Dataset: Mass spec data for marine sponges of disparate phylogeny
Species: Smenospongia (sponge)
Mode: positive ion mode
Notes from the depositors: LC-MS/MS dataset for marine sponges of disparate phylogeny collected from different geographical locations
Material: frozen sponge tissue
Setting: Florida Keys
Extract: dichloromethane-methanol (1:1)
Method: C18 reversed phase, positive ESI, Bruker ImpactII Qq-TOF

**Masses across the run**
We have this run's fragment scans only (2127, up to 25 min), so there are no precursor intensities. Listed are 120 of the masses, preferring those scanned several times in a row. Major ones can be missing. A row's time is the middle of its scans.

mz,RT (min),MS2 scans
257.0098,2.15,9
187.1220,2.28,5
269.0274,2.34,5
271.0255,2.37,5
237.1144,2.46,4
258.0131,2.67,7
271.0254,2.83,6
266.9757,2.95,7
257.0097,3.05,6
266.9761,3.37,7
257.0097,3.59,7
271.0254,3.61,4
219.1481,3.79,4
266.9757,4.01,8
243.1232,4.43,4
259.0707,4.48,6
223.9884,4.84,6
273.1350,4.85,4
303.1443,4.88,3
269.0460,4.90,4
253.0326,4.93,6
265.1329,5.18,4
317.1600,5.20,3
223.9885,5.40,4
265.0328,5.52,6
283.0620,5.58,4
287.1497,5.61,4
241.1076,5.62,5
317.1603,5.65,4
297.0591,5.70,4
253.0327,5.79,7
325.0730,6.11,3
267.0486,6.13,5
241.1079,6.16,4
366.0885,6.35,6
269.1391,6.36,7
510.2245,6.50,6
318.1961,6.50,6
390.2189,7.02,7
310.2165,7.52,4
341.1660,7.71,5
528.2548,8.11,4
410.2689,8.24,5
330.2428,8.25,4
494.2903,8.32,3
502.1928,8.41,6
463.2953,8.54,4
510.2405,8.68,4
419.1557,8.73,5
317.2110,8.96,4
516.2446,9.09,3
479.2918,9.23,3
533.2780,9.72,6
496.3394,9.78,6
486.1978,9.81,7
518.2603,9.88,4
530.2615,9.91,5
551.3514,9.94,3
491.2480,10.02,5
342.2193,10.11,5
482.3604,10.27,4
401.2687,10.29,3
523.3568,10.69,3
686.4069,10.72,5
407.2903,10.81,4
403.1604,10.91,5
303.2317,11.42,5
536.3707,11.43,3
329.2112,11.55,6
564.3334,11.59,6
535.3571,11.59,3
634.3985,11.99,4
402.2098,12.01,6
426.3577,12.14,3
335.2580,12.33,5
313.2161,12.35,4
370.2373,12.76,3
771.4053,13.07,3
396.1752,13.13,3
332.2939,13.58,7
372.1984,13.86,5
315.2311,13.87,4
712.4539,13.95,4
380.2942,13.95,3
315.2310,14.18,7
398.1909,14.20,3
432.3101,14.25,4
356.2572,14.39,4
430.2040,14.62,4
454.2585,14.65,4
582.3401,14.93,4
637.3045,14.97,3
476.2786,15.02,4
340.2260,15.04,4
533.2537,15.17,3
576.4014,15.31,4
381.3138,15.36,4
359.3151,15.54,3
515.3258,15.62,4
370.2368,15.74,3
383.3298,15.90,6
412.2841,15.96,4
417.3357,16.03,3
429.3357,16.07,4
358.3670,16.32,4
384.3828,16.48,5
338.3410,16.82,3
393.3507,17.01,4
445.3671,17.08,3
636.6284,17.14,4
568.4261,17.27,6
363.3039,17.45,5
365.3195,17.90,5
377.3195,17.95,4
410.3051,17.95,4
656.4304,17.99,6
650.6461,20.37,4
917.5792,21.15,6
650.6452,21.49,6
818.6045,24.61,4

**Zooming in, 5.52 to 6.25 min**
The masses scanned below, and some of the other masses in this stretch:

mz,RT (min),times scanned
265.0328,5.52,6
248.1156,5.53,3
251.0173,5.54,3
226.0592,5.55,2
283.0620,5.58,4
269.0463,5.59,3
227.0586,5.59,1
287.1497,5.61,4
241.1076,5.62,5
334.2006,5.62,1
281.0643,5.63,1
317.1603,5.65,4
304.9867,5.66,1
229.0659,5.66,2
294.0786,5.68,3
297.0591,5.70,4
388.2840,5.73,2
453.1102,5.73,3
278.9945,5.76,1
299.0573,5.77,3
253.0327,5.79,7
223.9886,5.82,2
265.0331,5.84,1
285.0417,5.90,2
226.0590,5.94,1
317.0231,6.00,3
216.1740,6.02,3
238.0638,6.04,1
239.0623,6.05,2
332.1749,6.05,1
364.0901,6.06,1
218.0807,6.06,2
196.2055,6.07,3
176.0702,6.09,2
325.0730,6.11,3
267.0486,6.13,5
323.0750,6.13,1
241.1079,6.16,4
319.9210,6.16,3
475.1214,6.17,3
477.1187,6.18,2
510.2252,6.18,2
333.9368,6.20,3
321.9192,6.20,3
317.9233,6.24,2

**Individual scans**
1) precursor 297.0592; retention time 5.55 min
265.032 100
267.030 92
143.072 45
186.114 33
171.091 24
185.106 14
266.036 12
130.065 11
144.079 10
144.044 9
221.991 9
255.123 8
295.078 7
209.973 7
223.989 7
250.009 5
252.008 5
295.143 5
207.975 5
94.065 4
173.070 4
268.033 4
Likely formula C13H17BrN2O ([M+H]+, ion C13H18BrN2O+). (p = 0.95).
Peaks: m/z 94.065 C6H8N+; m/z 130.065 C9H8N+; m/z 143.072 C10H9N+•; m/z 144.044 C9H6NO+; m/z 171.091 C11H11N2+; m/z 186.114 C12H14N2+•; m/z 207.975 C9H7BrN+; m/z 221.991 C10H9BrN+; m/z 265.032 C12H14BrN2+

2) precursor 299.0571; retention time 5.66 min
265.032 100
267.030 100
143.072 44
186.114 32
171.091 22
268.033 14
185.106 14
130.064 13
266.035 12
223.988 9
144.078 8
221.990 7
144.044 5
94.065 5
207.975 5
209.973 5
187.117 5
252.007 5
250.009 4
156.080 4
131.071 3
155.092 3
Best ion formula, uncertain: C13H18BrN2O+. The selected precursor is its M+2 isotope peak. (p = 0.63)

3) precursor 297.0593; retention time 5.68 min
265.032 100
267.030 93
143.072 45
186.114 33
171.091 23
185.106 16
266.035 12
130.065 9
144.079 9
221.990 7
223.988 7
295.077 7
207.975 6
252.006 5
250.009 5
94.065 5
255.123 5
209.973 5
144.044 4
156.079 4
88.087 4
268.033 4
Likely formula C13H17BrN2O ([M+H]+, ion C13H18BrN2O+). (p = 0.95).
Peaks: m/z 94.065 C6H8N+; m/z 130.065 C9H8N+; m/z 143.072 C10H9N+•; m/z 144.044 C9H6NO+; m/z 171.091 C11H11N2+; m/z 185.106 C12H13N2+; m/z 186.114 C12H14N2+•; m/z 207.975 C9H7BrN+; m/z 221.990 C10H9BrN+; m/z 265.032 C12H14BrN2+

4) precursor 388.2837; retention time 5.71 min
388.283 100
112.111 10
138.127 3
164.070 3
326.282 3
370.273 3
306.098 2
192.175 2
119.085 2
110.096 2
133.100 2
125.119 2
The ion is C24H38NO3+. (p = 1.00).
Peaks: m/z 110.096 C7H12N+; m/z 112.111 C7H14N+; m/z 119.085 C9H11+; m/z 133.100 C10H13+; m/z 138.127 C9H16N+; m/z 164.070 C9H10NO2+; m/z 192.175 C13H22N+; m/z 370.273 C24H36NO2+; m/z 388.283 C24H38NO3+ precursor

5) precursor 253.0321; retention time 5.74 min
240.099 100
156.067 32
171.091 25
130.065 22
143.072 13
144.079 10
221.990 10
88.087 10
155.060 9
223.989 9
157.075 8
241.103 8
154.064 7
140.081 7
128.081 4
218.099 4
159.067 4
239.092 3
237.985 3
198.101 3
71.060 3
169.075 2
Likely formula C11H13BrN2 ([M+H]+, ion C11H14BrN2+). Some main peaks are unassigned, so the spectrum may be mixed.

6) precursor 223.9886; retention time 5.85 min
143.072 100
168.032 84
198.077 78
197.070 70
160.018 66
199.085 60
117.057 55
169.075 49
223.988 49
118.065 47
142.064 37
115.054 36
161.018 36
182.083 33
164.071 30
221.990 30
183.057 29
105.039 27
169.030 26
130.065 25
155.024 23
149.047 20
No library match. No formula scored well.

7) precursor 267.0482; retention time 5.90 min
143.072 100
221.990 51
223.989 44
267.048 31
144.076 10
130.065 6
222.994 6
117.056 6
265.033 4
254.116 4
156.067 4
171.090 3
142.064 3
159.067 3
Tentatively 5-Bromo-DMT, CN(C)CCc1c[nH]c2ccc(Br)cc12 or a related isomer (C12H15BrN2, [M+H]+). (p = 0.51). Class: Indoles and derivatives.
Peaks: m/z 130.065 C9H8N+; m/z 143.072 C10H9N+•; m/z 221.990 C10H9BrN+; m/z 267.048 C12H16BrN2+ precursor
Chance of each structure for C12H15BrN2 [M+H]+: 5-Bromo-DMT, CN(C)CCc1c[nH]c2ccc(Br)cc12, p=0.37; 2-(6-bromo-1H-indol-3-yl)-N,N-dimethylethanamine, CN(C)CCc1c[nH]c2cc(Br)ccc12, p=0.07; 2-(4-bromo-1H-indol-3-yl)-N,N-dimethylethanamine, CN(C)CCc1c[nH]c2cccc(Br)c12, p=0.03; something else, p=0.53

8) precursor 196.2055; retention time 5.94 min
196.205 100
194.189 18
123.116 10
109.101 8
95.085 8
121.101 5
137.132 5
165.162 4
The ion is C13H26N+. (p = 0.99).
Peaks: m/z 95.085 C7H11+; m/z 109.101 C8H13+; m/z 123.116 C9H15+; m/z 137.132 C10H17+; m/z 196.205 C13H26N+ precursor

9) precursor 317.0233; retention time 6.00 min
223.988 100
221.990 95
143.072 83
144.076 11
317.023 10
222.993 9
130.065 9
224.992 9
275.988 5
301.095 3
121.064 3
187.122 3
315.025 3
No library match. Formula candidates: C11H13N2O5S2+ 0.12.

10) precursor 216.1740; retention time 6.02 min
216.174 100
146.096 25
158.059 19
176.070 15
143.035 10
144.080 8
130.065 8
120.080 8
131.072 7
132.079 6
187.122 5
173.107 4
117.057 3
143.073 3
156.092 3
Likely formula C15H21N ([M+H]+, ion C15H22N+). (p = 0.74).
Peaks: m/z 117.057 C8H7N+•; m/z 120.080 C8H10N+; m/z 130.065 C9H8N+; m/z 131.072 C9H9N+•; m/z 132.079 C9H10N+; m/z 144.080 C10H10N+; m/z 146.096 C10H12N+; m/z 156.092 C12H12+•; m/z 216.174 C15H22N+ precursor

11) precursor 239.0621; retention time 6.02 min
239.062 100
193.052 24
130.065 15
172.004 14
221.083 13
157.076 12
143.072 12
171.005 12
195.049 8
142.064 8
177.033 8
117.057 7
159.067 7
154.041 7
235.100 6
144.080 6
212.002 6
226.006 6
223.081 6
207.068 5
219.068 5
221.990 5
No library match. No formula scored well.

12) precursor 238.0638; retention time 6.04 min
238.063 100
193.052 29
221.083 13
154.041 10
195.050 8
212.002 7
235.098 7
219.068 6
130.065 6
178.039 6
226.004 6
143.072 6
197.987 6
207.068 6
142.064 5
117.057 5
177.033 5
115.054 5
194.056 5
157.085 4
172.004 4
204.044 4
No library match. No formula scored well. Fragments with one fitting formula: 130.065 C9H8N+, 115.054 C9H7+. Often a marker: 130.065 (indole methylene); isomers are possible.

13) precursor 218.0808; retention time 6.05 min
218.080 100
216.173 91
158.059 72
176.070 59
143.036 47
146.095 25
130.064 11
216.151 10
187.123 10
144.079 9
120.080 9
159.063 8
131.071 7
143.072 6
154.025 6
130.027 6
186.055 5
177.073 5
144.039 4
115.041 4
Likely formula C12H11NO3 ([M+H]+, ion C12H12NO3+). (p = 0.98).
Peaks: m/z 120.080 C8H10N+; m/z 130.064 C9H8N+; m/z 143.036 C9H5NO+•; m/z 146.095 C10H12N+; m/z 158.059 C10H8NO+; m/z 176.070 C10H10NO2+; m/z 186.055 C11H8NO2+; m/z 218.080 C12H12NO3+ precursor
Chance of each structure for C12H11NO3 [M+H]+: methyl 4-methoxyquinoline-2-carboxylate, COC(=O)c1cc(OC)c2ccccc2n1, p=0.31; something else, p=0.69

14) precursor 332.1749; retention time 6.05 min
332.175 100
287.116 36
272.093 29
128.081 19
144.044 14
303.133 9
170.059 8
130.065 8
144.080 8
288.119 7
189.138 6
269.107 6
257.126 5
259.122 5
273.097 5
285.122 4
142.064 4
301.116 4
Best ion formula, uncertain: C21H22N3O+. (p = 0.58).
Peaks: m/z 128.081 C5H10N3O+; m/z 130.065 C9H8N+; m/z 142.064 C10H8N+; m/z 144.044 C9H6NO+; m/z 144.080 C10H10N+; m/z 170.059 C11H8NO+; m/z 189.138 C12H17N2+; m/z 259.122 C18H15N2+; m/z 269.107 C19H13N2+; m/z 272.093 C18H12N2O+•; m/z 287.116 C19H15N2O+; m/z 332.175 C21H22N3O+ precursor

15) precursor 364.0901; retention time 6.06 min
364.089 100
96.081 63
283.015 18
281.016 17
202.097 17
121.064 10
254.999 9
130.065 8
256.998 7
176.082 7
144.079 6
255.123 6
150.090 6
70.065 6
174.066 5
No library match. Formula candidates: C12H19N3O8P+ 0.36. Fragments with one fitting formula: 130.065 C9H8N+, 96.081 C6H10N+, 70.065 C4H8N+.

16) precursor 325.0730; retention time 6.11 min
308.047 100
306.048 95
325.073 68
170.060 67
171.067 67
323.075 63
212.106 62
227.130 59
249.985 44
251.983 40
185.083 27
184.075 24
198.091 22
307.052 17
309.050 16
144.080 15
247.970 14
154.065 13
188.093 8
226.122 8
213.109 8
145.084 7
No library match. No formula scored well. Losses from the precursor: NH3 to 308.047. Fragments with one fitting formula: 144.080 C10H10N+.

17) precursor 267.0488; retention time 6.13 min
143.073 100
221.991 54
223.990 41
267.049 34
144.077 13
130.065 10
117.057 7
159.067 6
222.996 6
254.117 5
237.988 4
Tentatively 5-Bromo-DMT, CN(C)CCc1c[nH]c2ccc(Br)cc12 or a related isomer (C12H15BrN2, [M+H]+). (p = 0.51). Class: Indoles and derivatives.
Peaks: m/z 130.065 C9H8N+; m/z 143.073 C10H9N+•; m/z 221.991 C10H9BrN+; m/z 267.049 C12H16BrN2+ precursor
Chance of each structure for C12H15BrN2 [M+H]+: 5-Bromo-DMT, CN(C)CCc1c[nH]c2ccc(Br)cc12, p=0.37; 2-(6-bromo-1H-indol-3-yl)-N,N-dimethylethanamine, CN(C)CCc1c[nH]c2cc(Br)ccc12, p=0.07; 2-(4-bromo-1H-indol-3-yl)-N,N-dimethylethanamine, CN(C)CCc1c[nH]c2cccc(Br)c12, p=0.03; something else, p=0.53

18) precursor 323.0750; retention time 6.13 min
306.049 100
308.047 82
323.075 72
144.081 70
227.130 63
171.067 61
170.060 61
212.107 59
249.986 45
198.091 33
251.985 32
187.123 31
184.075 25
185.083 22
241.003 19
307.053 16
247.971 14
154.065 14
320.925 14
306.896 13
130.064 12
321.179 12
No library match. No formula scored well. Losses from the precursor: NH3 to 306.049. Fragments with one fitting formula: 144.081 C10H10N+.

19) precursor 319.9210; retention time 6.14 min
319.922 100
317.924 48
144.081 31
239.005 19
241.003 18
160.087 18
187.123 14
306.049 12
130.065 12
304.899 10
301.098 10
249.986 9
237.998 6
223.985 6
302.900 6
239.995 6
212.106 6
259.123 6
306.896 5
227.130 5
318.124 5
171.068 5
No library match. No formula scored well.

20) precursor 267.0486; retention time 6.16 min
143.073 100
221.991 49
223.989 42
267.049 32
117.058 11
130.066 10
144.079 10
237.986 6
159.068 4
Tentatively 5-Bromo-DMT, CN(C)CCc1c[nH]c2ccc(Br)cc12 or a related isomer (C12H15BrN2, [M+H]+). (p = 0.51). Class: Indoles and derivatives.
Peaks: m/z 117.058 C8H7N+•; m/z 130.066 C9H8N+; m/z 143.073 C10H9N+•; m/z 144.079 C10H10N+; m/z 221.991 C10H9BrN+; m/z 267.049 C12H16BrN2+ precursor
Chance of each structure for C12H15BrN2 [M+H]+: 5-Bromo-DMT, CN(C)CCc1c[nH]c2ccc(Br)cc12, p=0.37; 2-(6-bromo-1H-indol-3-yl)-N,N-dimethylethanamine, CN(C)CCc1c[nH]c2cc(Br)ccc12, p=0.07; 2-(4-bromo-1H-indol-3-yl)-N,N-dimethylethanamine, CN(C)CCc1c[nH]c2cccc(Br)c12, p=0.03; something else, p=0.53

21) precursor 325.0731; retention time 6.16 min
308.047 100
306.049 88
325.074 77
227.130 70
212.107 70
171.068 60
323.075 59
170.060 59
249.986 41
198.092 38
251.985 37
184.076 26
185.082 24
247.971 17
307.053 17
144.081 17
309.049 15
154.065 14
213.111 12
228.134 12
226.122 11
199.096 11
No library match. No formula scored well. Losses from the precursor: NH3 to 308.047. Fragments with one fitting formula: 144.081 C10H10N+.

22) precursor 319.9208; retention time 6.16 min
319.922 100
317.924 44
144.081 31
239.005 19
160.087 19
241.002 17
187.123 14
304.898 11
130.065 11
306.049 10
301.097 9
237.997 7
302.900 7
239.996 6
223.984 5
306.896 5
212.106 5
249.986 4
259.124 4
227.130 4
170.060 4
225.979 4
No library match. No formula scored well.

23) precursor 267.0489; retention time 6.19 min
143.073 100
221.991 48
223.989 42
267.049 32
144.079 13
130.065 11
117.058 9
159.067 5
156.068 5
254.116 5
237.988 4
Tentatively 5-Bromo-DMT, CN(C)CCc1c[nH]c2ccc(Br)cc12 or a related isomer (C12H15BrN2, [M+H]+). (p = 0.51). Class: Indoles and derivatives.
Peaks: m/z 130.065 C9H8N+; m/z 143.073 C10H9N+•; m/z 221.991 C10H9BrN+; m/z 267.049 C12H16BrN2+ precursor
Chance of each structure for C12H15BrN2 [M+H]+: 5-Bromo-DMT, CN(C)CCc1c[nH]c2ccc(Br)cc12, p=0.37; 2-(6-bromo-1H-indol-3-yl)-N,N-dimethylethanamine, CN(C)CCc1c[nH]c2cc(Br)ccc12, p=0.07; 2-(4-bromo-1H-indol-3-yl)-N,N-dimethylethanamine, CN(C)CCc1c[nH]c2cccc(Br)c12, p=0.03; something else, p=0.53

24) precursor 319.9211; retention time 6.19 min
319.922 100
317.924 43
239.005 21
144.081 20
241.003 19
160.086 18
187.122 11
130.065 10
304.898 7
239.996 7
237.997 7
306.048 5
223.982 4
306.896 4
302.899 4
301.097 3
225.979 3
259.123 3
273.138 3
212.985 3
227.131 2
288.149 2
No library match. No formula scored well.

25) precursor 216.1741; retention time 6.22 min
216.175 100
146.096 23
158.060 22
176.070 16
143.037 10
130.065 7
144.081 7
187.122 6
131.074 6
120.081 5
Likely formula C15H21N ([M+H]+, ion C15H22N+).

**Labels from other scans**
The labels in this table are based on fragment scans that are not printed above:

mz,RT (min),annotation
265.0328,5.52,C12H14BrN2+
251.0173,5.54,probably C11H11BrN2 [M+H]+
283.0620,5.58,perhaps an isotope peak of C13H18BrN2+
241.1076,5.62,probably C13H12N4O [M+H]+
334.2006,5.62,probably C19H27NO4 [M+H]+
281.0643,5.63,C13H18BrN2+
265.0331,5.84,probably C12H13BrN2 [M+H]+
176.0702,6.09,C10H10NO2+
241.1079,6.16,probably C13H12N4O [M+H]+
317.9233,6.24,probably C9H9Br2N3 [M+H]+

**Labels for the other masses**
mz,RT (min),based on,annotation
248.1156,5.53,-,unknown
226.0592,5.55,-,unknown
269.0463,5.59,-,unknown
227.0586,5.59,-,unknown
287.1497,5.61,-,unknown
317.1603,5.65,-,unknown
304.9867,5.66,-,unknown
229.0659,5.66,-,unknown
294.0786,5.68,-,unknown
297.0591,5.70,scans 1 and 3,probably C13H17BrN2O [M+H]+
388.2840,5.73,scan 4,C24H38NO3+
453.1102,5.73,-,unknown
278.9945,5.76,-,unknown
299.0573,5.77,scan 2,perhaps an isotope peak of C13H18BrN2O+
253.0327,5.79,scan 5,probably C11H13BrN2 [M+H]+ (the spectrum may be mixed)
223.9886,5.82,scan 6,unknown
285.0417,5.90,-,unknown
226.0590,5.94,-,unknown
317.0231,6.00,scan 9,unknown
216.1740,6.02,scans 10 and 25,probably C15H21N [M+H]+
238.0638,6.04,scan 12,unknown
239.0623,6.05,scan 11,unknown
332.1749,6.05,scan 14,tentatively C21H22N3O+
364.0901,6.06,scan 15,unknown
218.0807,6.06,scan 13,probably C12H11NO3 [M+H]+
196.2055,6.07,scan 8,C13H26N+
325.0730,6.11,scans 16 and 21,unknown
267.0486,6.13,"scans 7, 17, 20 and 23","tentatively 5-Bromo-DMT or an isomer, C12H15BrN2 [M+H]+"
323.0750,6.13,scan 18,unknown
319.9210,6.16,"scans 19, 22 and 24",unknown
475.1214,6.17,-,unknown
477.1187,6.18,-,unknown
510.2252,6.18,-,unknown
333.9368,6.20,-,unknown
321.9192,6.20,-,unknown